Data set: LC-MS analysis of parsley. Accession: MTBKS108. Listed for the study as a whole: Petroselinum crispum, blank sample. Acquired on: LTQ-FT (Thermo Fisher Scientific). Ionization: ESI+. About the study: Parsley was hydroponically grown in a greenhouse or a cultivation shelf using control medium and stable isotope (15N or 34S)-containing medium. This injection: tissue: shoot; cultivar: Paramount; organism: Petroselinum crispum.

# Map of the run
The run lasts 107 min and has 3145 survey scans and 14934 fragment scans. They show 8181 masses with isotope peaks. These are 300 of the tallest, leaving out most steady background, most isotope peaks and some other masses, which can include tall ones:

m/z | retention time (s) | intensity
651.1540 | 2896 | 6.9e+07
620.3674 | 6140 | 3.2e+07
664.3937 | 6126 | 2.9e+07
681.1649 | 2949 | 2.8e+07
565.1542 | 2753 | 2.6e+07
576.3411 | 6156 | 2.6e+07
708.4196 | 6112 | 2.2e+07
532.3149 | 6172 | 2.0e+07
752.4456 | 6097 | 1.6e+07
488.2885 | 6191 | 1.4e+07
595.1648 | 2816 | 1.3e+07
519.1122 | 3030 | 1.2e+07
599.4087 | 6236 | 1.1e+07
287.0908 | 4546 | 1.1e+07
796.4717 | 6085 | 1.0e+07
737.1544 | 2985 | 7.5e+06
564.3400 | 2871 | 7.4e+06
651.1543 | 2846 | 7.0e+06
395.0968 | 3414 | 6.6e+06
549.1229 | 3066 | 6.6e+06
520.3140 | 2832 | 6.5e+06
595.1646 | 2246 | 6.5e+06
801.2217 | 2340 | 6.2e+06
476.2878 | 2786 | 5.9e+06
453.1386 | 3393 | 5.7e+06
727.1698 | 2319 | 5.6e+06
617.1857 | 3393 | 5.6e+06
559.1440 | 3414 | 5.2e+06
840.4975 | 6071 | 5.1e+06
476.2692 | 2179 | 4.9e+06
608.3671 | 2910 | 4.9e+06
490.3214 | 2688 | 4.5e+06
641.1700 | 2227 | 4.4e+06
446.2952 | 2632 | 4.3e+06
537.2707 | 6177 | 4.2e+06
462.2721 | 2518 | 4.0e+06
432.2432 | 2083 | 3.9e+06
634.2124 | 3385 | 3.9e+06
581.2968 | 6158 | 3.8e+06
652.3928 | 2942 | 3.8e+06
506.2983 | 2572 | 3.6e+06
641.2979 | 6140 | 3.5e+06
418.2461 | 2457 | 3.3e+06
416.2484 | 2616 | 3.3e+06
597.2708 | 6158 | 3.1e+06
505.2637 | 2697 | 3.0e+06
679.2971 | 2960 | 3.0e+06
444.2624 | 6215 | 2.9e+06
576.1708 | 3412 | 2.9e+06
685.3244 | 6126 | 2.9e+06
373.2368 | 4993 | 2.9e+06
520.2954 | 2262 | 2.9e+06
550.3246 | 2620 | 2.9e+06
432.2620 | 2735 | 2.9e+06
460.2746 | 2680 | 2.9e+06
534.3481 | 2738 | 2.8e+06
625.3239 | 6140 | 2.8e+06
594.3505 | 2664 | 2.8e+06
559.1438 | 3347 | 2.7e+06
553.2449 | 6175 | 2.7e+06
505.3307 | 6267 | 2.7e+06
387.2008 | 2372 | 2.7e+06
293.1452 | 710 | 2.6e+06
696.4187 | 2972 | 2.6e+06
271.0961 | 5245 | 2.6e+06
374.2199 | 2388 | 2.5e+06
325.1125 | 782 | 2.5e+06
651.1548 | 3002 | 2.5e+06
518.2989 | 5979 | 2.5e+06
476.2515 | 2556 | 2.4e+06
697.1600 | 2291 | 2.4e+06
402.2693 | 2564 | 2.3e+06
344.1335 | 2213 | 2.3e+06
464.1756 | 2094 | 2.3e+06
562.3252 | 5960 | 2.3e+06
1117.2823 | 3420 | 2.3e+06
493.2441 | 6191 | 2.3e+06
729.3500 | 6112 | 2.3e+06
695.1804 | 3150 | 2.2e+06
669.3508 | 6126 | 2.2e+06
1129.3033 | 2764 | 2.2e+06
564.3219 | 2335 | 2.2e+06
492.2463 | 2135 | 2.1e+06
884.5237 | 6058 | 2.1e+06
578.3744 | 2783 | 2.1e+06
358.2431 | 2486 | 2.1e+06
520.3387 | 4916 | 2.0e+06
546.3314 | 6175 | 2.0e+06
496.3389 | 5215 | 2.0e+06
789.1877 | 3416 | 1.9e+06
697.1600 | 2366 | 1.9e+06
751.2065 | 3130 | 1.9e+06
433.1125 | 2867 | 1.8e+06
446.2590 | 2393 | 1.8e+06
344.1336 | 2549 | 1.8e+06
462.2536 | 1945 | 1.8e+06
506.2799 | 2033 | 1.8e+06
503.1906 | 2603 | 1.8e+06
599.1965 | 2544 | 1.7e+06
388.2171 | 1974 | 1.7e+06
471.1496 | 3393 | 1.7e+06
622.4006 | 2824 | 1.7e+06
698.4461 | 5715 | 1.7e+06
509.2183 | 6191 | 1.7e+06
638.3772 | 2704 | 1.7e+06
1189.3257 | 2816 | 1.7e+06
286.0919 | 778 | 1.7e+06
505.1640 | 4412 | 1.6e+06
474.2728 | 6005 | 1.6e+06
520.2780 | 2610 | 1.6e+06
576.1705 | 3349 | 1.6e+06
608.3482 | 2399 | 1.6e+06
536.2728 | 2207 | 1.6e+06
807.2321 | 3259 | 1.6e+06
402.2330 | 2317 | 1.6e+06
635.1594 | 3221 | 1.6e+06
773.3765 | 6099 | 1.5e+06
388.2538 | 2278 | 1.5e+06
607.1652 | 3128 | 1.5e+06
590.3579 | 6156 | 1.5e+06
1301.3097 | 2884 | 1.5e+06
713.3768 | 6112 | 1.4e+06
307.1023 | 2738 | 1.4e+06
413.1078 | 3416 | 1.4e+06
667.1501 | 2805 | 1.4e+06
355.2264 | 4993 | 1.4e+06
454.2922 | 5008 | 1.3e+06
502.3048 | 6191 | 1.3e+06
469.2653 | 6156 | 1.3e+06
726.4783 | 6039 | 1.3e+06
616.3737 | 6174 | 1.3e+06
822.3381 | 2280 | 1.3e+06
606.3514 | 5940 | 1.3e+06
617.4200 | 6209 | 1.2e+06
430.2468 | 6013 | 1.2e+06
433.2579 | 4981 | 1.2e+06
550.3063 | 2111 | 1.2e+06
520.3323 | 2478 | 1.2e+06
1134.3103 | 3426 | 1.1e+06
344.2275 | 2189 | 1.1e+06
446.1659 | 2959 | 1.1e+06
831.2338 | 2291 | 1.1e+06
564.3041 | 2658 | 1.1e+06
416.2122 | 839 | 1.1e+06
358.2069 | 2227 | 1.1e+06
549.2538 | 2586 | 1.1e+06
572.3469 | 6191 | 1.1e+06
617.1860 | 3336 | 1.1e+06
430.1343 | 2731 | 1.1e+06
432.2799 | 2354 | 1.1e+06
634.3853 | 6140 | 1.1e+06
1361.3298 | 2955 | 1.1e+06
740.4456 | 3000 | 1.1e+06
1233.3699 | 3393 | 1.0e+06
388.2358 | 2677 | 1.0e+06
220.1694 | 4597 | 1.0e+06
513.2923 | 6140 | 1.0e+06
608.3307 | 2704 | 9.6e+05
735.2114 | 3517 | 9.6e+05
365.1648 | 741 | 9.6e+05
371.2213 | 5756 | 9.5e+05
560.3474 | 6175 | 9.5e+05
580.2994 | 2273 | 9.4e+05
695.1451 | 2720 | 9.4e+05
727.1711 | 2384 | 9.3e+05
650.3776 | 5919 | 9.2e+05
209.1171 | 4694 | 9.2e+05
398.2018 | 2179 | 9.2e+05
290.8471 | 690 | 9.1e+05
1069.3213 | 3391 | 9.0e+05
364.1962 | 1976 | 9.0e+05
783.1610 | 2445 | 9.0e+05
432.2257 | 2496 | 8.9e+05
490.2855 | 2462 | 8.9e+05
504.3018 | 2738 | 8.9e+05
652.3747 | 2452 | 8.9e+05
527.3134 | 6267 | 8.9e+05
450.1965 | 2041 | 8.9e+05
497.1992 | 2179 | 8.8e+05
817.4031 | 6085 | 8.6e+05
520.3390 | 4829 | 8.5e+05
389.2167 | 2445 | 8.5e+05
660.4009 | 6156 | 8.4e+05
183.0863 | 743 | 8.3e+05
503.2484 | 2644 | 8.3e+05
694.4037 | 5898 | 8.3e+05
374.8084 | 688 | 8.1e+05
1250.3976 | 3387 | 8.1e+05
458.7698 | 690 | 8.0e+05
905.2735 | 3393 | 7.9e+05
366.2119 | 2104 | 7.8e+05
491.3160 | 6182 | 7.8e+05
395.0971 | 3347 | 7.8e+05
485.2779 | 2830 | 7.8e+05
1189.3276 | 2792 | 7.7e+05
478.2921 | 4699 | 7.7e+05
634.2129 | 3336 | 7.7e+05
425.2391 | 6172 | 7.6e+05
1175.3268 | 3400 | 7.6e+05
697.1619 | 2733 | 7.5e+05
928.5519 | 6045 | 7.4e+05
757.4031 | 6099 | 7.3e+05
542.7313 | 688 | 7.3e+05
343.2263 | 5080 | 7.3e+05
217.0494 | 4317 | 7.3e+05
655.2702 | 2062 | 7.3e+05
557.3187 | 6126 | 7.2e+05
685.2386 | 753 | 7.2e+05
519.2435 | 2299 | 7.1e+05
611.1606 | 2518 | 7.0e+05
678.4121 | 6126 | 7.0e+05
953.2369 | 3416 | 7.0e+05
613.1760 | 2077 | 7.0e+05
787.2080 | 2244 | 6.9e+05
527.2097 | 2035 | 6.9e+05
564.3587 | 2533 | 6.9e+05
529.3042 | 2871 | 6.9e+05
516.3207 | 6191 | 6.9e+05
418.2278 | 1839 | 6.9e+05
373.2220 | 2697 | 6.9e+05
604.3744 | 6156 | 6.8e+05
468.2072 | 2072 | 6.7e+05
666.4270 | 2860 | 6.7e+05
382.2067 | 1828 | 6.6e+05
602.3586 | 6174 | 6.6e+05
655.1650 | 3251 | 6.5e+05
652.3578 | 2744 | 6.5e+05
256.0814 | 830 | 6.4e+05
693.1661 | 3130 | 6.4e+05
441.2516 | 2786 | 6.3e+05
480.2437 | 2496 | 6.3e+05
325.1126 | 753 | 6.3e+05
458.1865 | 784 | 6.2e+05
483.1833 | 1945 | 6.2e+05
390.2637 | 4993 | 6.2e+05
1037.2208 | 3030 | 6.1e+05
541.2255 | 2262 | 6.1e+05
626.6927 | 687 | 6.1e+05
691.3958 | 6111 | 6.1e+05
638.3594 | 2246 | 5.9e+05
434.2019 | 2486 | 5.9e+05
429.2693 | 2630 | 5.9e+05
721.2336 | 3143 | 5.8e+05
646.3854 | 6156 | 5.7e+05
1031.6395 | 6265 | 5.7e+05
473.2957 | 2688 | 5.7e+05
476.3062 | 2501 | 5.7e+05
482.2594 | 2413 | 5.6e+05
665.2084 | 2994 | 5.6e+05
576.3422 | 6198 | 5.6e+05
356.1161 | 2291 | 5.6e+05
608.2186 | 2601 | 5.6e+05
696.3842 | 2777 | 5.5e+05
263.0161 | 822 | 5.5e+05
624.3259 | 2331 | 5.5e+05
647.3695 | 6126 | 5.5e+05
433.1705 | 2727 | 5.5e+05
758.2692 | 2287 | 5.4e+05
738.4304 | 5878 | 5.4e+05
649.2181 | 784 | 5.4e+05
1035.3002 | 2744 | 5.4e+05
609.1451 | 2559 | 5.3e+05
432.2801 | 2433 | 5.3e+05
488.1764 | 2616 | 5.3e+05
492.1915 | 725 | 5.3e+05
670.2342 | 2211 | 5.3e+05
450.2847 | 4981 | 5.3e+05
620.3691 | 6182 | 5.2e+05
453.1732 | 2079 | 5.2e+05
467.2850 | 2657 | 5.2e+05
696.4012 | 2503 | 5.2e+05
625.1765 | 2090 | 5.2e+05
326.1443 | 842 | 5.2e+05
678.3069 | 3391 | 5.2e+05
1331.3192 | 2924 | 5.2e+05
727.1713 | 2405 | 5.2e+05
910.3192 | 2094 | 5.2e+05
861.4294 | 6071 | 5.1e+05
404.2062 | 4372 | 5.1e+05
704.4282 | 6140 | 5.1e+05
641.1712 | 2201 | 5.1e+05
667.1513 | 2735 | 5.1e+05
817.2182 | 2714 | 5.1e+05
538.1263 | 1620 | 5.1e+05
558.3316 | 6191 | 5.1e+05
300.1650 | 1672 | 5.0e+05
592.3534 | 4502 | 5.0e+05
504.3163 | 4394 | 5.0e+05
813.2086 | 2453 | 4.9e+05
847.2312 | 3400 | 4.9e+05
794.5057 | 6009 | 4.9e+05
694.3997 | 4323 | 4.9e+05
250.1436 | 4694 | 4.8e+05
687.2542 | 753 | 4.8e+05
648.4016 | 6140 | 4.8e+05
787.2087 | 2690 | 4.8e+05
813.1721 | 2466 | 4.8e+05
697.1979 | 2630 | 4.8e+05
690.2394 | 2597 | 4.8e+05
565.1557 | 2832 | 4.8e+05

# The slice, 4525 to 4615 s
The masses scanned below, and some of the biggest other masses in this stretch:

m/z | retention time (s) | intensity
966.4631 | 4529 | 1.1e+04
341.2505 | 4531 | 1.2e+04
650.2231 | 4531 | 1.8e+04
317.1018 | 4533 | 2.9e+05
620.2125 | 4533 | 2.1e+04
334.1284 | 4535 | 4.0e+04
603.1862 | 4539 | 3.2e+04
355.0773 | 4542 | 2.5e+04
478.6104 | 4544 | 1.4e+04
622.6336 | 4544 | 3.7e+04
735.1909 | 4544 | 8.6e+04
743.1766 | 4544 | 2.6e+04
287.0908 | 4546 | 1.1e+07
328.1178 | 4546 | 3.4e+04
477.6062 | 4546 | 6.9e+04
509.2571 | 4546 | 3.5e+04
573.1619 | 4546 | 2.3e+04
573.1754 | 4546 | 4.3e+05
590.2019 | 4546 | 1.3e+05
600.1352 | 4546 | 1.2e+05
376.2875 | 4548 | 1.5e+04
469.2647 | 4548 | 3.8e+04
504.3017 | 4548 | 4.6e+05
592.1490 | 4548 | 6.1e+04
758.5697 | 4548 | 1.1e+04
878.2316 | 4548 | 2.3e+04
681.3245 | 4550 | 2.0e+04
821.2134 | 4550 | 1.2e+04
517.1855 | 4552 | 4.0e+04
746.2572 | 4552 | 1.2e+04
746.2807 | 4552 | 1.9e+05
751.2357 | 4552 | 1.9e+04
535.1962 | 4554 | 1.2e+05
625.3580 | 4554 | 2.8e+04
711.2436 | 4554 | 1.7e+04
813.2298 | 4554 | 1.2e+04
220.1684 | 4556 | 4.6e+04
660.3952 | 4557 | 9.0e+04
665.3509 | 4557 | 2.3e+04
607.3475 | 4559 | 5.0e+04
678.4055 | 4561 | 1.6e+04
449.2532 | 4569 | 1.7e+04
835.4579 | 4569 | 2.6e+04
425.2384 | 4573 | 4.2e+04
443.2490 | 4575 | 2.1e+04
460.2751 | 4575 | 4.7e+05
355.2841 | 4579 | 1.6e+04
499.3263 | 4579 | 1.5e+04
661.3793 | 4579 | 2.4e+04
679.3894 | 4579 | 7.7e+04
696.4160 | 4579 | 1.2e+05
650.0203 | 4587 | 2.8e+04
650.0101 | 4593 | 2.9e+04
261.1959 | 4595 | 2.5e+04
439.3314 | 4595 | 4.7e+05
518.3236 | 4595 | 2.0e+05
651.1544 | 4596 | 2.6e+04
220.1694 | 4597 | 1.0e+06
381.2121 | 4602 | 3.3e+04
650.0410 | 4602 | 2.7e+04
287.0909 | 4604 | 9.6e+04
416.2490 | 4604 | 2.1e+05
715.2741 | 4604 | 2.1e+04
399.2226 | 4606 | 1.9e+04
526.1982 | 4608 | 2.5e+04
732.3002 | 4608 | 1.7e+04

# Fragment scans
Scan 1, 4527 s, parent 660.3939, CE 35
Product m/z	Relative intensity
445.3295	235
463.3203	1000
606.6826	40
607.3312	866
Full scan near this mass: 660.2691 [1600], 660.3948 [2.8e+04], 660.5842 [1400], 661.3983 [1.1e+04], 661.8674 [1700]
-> Formula candidates: C37H60NO5P2+, score 0.25. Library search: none.

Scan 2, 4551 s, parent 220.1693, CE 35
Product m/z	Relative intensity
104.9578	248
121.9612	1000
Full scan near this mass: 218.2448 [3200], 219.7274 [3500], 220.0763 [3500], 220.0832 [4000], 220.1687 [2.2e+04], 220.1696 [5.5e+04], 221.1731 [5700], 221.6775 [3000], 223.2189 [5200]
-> Ion formula C14H22NO+; adduct and structure open. This scan alone may not settle the call. Much of the strong signal is not assigned to this ion.

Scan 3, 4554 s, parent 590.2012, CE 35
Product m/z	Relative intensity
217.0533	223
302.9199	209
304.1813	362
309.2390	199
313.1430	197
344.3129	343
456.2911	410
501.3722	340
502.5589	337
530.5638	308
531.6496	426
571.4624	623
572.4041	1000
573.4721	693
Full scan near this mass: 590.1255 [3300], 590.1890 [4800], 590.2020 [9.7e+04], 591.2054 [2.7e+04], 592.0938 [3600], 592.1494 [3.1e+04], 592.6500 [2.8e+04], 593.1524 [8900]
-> Best ion formula, uncertain: C32H32NO10+. Another ion of the same compound would help confirm this. Much of the strong signal is not assigned to this ion.

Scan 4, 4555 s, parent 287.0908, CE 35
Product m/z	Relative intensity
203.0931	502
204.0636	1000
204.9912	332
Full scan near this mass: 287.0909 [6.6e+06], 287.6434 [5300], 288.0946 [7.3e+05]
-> Ion formula C16H15O5+; adduct and structure open. This scan alone may not settle the call. Much of the strong signal is not assigned to this ion.

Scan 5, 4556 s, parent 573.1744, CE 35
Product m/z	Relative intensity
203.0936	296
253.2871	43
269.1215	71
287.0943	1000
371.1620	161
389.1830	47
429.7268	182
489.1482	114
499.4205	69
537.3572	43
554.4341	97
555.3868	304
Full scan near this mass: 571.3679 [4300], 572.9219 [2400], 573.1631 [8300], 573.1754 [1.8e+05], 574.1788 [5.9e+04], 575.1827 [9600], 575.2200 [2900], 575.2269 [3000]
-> Ion formula C32H29O10+; adduct and structure open. Another ion of the same compound would help confirm this. Much of the strong signal is not assigned to this ion.

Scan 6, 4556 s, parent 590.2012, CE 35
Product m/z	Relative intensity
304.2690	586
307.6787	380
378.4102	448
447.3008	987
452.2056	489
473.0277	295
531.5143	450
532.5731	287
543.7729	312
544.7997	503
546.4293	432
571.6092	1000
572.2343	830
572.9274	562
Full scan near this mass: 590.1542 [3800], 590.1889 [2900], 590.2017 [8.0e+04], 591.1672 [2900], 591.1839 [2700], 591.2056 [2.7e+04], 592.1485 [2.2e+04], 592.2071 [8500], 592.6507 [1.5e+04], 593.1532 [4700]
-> Best ion formula, uncertain: C32H32NO10+. Another ion of the same compound would help confirm this. Much of the strong signal is not assigned to this ion.

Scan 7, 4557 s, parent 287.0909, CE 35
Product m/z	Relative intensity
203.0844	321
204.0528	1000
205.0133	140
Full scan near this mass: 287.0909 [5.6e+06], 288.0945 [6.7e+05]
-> Ion formula C16H15O5+; adduct and structure open. This scan alone may not settle the call. Much of the strong signal is not assigned to this ion.

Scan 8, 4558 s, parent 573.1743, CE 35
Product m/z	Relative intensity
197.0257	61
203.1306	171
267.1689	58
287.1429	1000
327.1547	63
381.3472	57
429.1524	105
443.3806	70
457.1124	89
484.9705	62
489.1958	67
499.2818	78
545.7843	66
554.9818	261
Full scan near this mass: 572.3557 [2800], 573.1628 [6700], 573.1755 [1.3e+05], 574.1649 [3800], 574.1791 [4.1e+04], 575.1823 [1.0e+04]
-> Tentatively Pabulenol, C=C(C)C(O)COc1c2ccoc2cc2oc(=O)ccc12 or a related isomer (C16H14O5, [2M+H]+). Estimated probability 0.60. Class: Coumarins and derivatives. Another ion of the same compound would help confirm this.

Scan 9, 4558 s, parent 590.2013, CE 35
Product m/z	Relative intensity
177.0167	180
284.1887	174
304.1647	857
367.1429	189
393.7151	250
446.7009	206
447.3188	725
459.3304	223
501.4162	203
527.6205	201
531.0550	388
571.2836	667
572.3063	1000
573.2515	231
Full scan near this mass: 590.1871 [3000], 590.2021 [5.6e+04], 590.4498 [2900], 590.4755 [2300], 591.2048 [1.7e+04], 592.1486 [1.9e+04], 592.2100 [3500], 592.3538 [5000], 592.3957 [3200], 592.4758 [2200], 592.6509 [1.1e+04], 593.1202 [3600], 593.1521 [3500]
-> Ion formula C32H32NO10+; adduct and structure open. Another ion of the same compound would help confirm this. Much of the strong signal is not assigned to this ion.

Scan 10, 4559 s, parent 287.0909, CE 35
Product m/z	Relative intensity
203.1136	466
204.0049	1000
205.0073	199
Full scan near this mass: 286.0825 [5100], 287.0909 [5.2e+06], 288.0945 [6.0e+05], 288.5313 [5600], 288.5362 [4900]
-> Elutes with scan 8, and together they fit one molecule, C16H14O5, as [2M+H]+ there and [M+H]+ here. That would make the ion C16H15O5+.
Candidates for C16H14O5 [M+H]+, with the chance of each:
- Oxypeucedanin, CC1(C)OC1COc1c2ccoc2cc2oc(=O)ccc12 0.29
- Pabulenol, C=C(C)C(O)COc1c2ccoc2cc2oc(=O)ccc12 0.25
- not listed 0.46

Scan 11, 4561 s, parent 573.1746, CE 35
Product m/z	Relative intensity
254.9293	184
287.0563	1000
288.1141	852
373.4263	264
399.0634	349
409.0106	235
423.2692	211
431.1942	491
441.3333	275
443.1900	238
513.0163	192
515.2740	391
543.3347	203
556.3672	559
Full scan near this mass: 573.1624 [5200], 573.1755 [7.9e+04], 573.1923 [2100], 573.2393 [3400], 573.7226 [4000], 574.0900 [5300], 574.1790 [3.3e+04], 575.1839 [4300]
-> Best ion formula, uncertain: C32H29O10+. Another ion of the same compound would help confirm this. Much of the strong signal is not assigned to this ion.

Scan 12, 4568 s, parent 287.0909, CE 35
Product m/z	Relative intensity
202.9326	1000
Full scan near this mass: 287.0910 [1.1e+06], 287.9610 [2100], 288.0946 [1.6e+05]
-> Appears at about the same time as scan 8, and together they fit one molecule, C16H14O5, as [2M+H]+ there and [M+H]+ here. So this ion is probably C16H15O5+.

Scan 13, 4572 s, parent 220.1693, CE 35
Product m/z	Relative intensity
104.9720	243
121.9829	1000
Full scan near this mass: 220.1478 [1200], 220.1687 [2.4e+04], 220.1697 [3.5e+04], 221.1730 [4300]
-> Ion formula C14H22NO+; adduct and structure open. This scan alone may not settle the call. Much of the strong signal is not assigned to this ion.

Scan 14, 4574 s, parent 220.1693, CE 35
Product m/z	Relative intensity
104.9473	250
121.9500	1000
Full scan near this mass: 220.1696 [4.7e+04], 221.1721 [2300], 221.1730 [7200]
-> Ion formula C14H22NO+; adduct and structure open. This scan alone may not settle the call. Much of the strong signal is not assigned to this ion.

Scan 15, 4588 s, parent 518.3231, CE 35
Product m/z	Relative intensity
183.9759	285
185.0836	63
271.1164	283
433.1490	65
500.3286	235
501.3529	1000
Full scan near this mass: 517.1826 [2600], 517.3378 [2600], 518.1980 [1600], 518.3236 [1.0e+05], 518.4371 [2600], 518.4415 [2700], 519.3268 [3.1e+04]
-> Ion formula C26H49NO7P+; adduct and structure open. This scan alone may not settle the call. Much of the strong signal is not assigned to this ion.

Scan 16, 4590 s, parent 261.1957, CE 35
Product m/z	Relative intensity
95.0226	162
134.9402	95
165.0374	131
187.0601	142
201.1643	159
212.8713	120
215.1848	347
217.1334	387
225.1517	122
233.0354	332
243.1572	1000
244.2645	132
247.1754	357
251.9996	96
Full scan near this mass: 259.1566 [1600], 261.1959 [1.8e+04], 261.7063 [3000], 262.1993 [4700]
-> Best ion formula, uncertain: C16H25N2O+. Another ion of the same compound would help confirm this. Much of the strong signal is not assigned to this ion.

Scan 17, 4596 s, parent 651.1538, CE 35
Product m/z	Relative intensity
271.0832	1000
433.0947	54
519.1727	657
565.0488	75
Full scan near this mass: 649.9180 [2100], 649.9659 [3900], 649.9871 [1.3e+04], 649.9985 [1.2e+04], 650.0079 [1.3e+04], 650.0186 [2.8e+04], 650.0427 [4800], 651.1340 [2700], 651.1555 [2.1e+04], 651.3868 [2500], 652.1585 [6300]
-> Ion formula C29H31O17+; adduct and structure open. This scan alone may not settle the call.

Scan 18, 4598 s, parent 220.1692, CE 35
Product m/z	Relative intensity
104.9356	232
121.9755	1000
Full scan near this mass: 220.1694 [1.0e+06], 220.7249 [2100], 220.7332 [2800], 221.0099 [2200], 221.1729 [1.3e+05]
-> Ion formula C14H22NO+; adduct and structure open. This scan alone may not settle the call. Much of the strong signal is not assigned to this ion.

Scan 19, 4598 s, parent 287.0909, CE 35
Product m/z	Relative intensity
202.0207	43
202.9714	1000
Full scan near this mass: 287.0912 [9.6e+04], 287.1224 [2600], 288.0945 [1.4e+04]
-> Ion formula C16H15O5+; adduct and structure open. This scan alone may not settle the call. Much of the strong signal is not assigned to this ion.

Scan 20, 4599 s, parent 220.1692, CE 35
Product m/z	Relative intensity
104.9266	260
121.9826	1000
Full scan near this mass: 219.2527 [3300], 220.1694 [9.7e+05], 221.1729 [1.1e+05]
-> Ion formula C14H22NO+; adduct and structure open. This scan alone may not settle the call. Much of the strong signal is not assigned to this ion.

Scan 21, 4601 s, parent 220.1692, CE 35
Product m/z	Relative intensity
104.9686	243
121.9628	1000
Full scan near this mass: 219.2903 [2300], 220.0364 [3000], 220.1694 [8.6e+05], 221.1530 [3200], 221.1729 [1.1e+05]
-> Ion formula C14H22NO+; adduct and structure open. This scan alone may not settle the call. Much of the strong signal is not assigned to this ion.

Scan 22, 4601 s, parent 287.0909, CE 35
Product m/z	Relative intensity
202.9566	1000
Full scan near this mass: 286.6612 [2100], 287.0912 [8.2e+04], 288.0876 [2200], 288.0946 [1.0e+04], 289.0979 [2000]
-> Ion formula C16H15O5+; adduct and structure open. This scan alone may not settle the call. Much of the strong signal is not assigned to this ion.

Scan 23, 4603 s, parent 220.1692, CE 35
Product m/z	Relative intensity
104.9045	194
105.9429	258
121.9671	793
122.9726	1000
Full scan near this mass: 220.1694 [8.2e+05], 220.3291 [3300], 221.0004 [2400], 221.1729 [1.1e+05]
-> Ion formula C14H22NO+; adduct and structure open. This scan alone may not settle the call. Much of the strong signal is not assigned to this ion.

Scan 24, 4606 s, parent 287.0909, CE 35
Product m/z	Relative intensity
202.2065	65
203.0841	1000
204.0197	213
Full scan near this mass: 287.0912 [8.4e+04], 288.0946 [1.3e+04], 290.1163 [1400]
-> Ion formula C16H15O5+; adduct and structure open. This scan alone may not settle the call.

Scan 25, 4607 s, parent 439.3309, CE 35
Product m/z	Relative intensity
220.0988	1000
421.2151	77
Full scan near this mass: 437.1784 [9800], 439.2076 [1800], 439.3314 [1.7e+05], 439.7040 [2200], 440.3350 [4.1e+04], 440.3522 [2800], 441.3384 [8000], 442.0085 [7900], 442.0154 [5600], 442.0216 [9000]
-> Tentatively Phenylethylamide 219.2, CCCCCC(=O)NCCc1ccccc1 or a related isomer (C14H21NO, [2M+H]+). Another ion of the same compound would help confirm this. Estimated probability 0.66.

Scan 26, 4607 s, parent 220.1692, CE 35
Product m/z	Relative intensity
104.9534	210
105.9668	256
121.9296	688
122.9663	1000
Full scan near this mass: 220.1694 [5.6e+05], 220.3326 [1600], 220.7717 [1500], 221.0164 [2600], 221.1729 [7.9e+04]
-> Ion formula C14H22NO+; adduct and structure open. This scan alone may not settle the call. Much of the strong signal is not assigned to this ion.

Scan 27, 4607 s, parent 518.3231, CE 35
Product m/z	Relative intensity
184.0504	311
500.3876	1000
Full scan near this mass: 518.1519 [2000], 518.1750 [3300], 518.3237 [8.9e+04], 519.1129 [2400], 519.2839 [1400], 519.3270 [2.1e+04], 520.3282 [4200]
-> Ion formula C26H49NO7P+; adduct and structure open. This scan alone may not settle the call. Much of the strong signal is not assigned to this ion.

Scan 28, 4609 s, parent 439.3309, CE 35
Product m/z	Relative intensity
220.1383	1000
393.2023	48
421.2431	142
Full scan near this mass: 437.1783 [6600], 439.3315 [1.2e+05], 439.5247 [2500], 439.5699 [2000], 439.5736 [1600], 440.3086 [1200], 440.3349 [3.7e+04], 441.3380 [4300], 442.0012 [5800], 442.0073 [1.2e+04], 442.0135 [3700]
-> Best ion formula, uncertain: C28H43N2O2+. Another ion of the same compound would help confirm this. Much of the strong signal is not assigned to this ion.

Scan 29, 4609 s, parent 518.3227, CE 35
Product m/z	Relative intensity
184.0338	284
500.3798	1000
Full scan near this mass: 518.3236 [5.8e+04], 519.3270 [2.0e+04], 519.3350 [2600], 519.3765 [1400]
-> Ion formula C26H49NO7P+; adduct and structure open. This scan alone may not settle the call. Much of the strong signal is not assigned to this ion.

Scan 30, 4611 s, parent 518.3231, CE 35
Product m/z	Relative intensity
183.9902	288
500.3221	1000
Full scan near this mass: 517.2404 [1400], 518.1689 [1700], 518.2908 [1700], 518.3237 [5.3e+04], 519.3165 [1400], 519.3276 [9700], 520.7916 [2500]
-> Ion formula C26H49NO7P+; adduct and structure open. This scan alone may not settle the call. Much of the strong signal is not assigned to this ion.

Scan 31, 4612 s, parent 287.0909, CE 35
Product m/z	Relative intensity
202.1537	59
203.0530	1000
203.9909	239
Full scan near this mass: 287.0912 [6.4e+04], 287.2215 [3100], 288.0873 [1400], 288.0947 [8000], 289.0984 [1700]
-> Ion formula C16H15O5+; adduct and structure open. This scan alone may not settle the call. Much of the strong signal is not assigned to this ion.

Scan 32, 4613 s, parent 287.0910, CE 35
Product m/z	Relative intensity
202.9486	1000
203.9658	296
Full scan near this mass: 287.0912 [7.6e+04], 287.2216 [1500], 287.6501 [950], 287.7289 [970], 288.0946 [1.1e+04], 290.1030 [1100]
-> Ion formula C16H15O5+; adduct and structure open. This scan alone may not settle the call. Much of the strong signal is not assigned to this ion.

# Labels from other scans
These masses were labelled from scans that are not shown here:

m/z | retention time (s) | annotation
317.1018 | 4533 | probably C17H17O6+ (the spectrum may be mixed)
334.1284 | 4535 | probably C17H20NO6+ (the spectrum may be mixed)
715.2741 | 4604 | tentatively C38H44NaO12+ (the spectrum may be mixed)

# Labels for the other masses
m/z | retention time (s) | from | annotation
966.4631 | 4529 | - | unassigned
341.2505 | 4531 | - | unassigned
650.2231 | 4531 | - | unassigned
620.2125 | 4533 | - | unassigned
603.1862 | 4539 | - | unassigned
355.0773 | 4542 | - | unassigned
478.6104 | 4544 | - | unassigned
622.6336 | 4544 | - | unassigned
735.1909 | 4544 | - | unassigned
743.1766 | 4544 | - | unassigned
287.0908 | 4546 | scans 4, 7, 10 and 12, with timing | probably [M+H]+ of the molecule that gives 573.1754 (tentatively Pabulenol or an isomer)
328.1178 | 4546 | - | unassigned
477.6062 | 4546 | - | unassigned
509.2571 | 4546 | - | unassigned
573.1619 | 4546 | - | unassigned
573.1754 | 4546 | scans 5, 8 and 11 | tentatively Pabulenol or an isomer, C16H14O5 [2M+H]+
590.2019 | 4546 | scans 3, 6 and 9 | tentatively C32H32NO10+ (the spectrum may be mixed)
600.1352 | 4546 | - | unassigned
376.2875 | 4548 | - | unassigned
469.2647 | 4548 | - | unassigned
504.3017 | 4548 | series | likely a PEG-type polymer or detergent, one of a series with steps of C2H4O
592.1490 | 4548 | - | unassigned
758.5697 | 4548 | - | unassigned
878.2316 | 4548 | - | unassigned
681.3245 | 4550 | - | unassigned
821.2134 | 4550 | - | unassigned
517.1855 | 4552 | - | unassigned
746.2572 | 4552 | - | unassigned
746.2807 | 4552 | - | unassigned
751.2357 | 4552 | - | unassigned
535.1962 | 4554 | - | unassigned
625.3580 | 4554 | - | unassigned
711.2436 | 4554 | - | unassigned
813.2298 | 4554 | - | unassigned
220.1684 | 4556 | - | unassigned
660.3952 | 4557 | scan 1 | unassigned
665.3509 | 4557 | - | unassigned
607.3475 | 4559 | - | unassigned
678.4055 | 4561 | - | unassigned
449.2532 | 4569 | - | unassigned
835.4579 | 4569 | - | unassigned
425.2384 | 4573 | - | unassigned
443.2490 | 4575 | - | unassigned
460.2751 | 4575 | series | likely a PEG-type polymer or detergent, one of a series with steps of C2H4O
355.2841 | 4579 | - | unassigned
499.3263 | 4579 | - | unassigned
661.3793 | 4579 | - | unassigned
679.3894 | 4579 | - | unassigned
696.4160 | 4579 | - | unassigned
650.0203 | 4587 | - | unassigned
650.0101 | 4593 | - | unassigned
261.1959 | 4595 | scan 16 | tentatively C16H25N2O+ (the spectrum may be mixed)
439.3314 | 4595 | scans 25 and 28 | tentatively Phenylethylamide 219.2 or an isomer, C14H21NO [2M+H]+
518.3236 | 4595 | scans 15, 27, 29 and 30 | probably C26H49NO7P+ (the spectrum may be mixed)
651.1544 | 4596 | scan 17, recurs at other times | probably C29H31O17+ (perhaps background, or a peak's tail)
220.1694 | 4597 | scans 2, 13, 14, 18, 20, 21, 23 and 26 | probably C14H22NO+ (the spectrum may be mixed)
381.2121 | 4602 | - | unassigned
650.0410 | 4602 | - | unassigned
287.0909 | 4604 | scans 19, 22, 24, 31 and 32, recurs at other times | probably C16H15O5+ (the spectrum may be mixed) (perhaps background, or a peak's tail)
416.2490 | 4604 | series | likely a PEG-type polymer or detergent, one of a series with steps of C2H4O
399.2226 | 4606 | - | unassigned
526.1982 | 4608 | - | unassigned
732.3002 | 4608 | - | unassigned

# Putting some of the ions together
- At 4546 s, 2 masses probably come from one molecule, tentatively Pabulenol or an isomer (C16H14O5): 573.1754 [2M+H]+ and 287.0908 [M+H]+.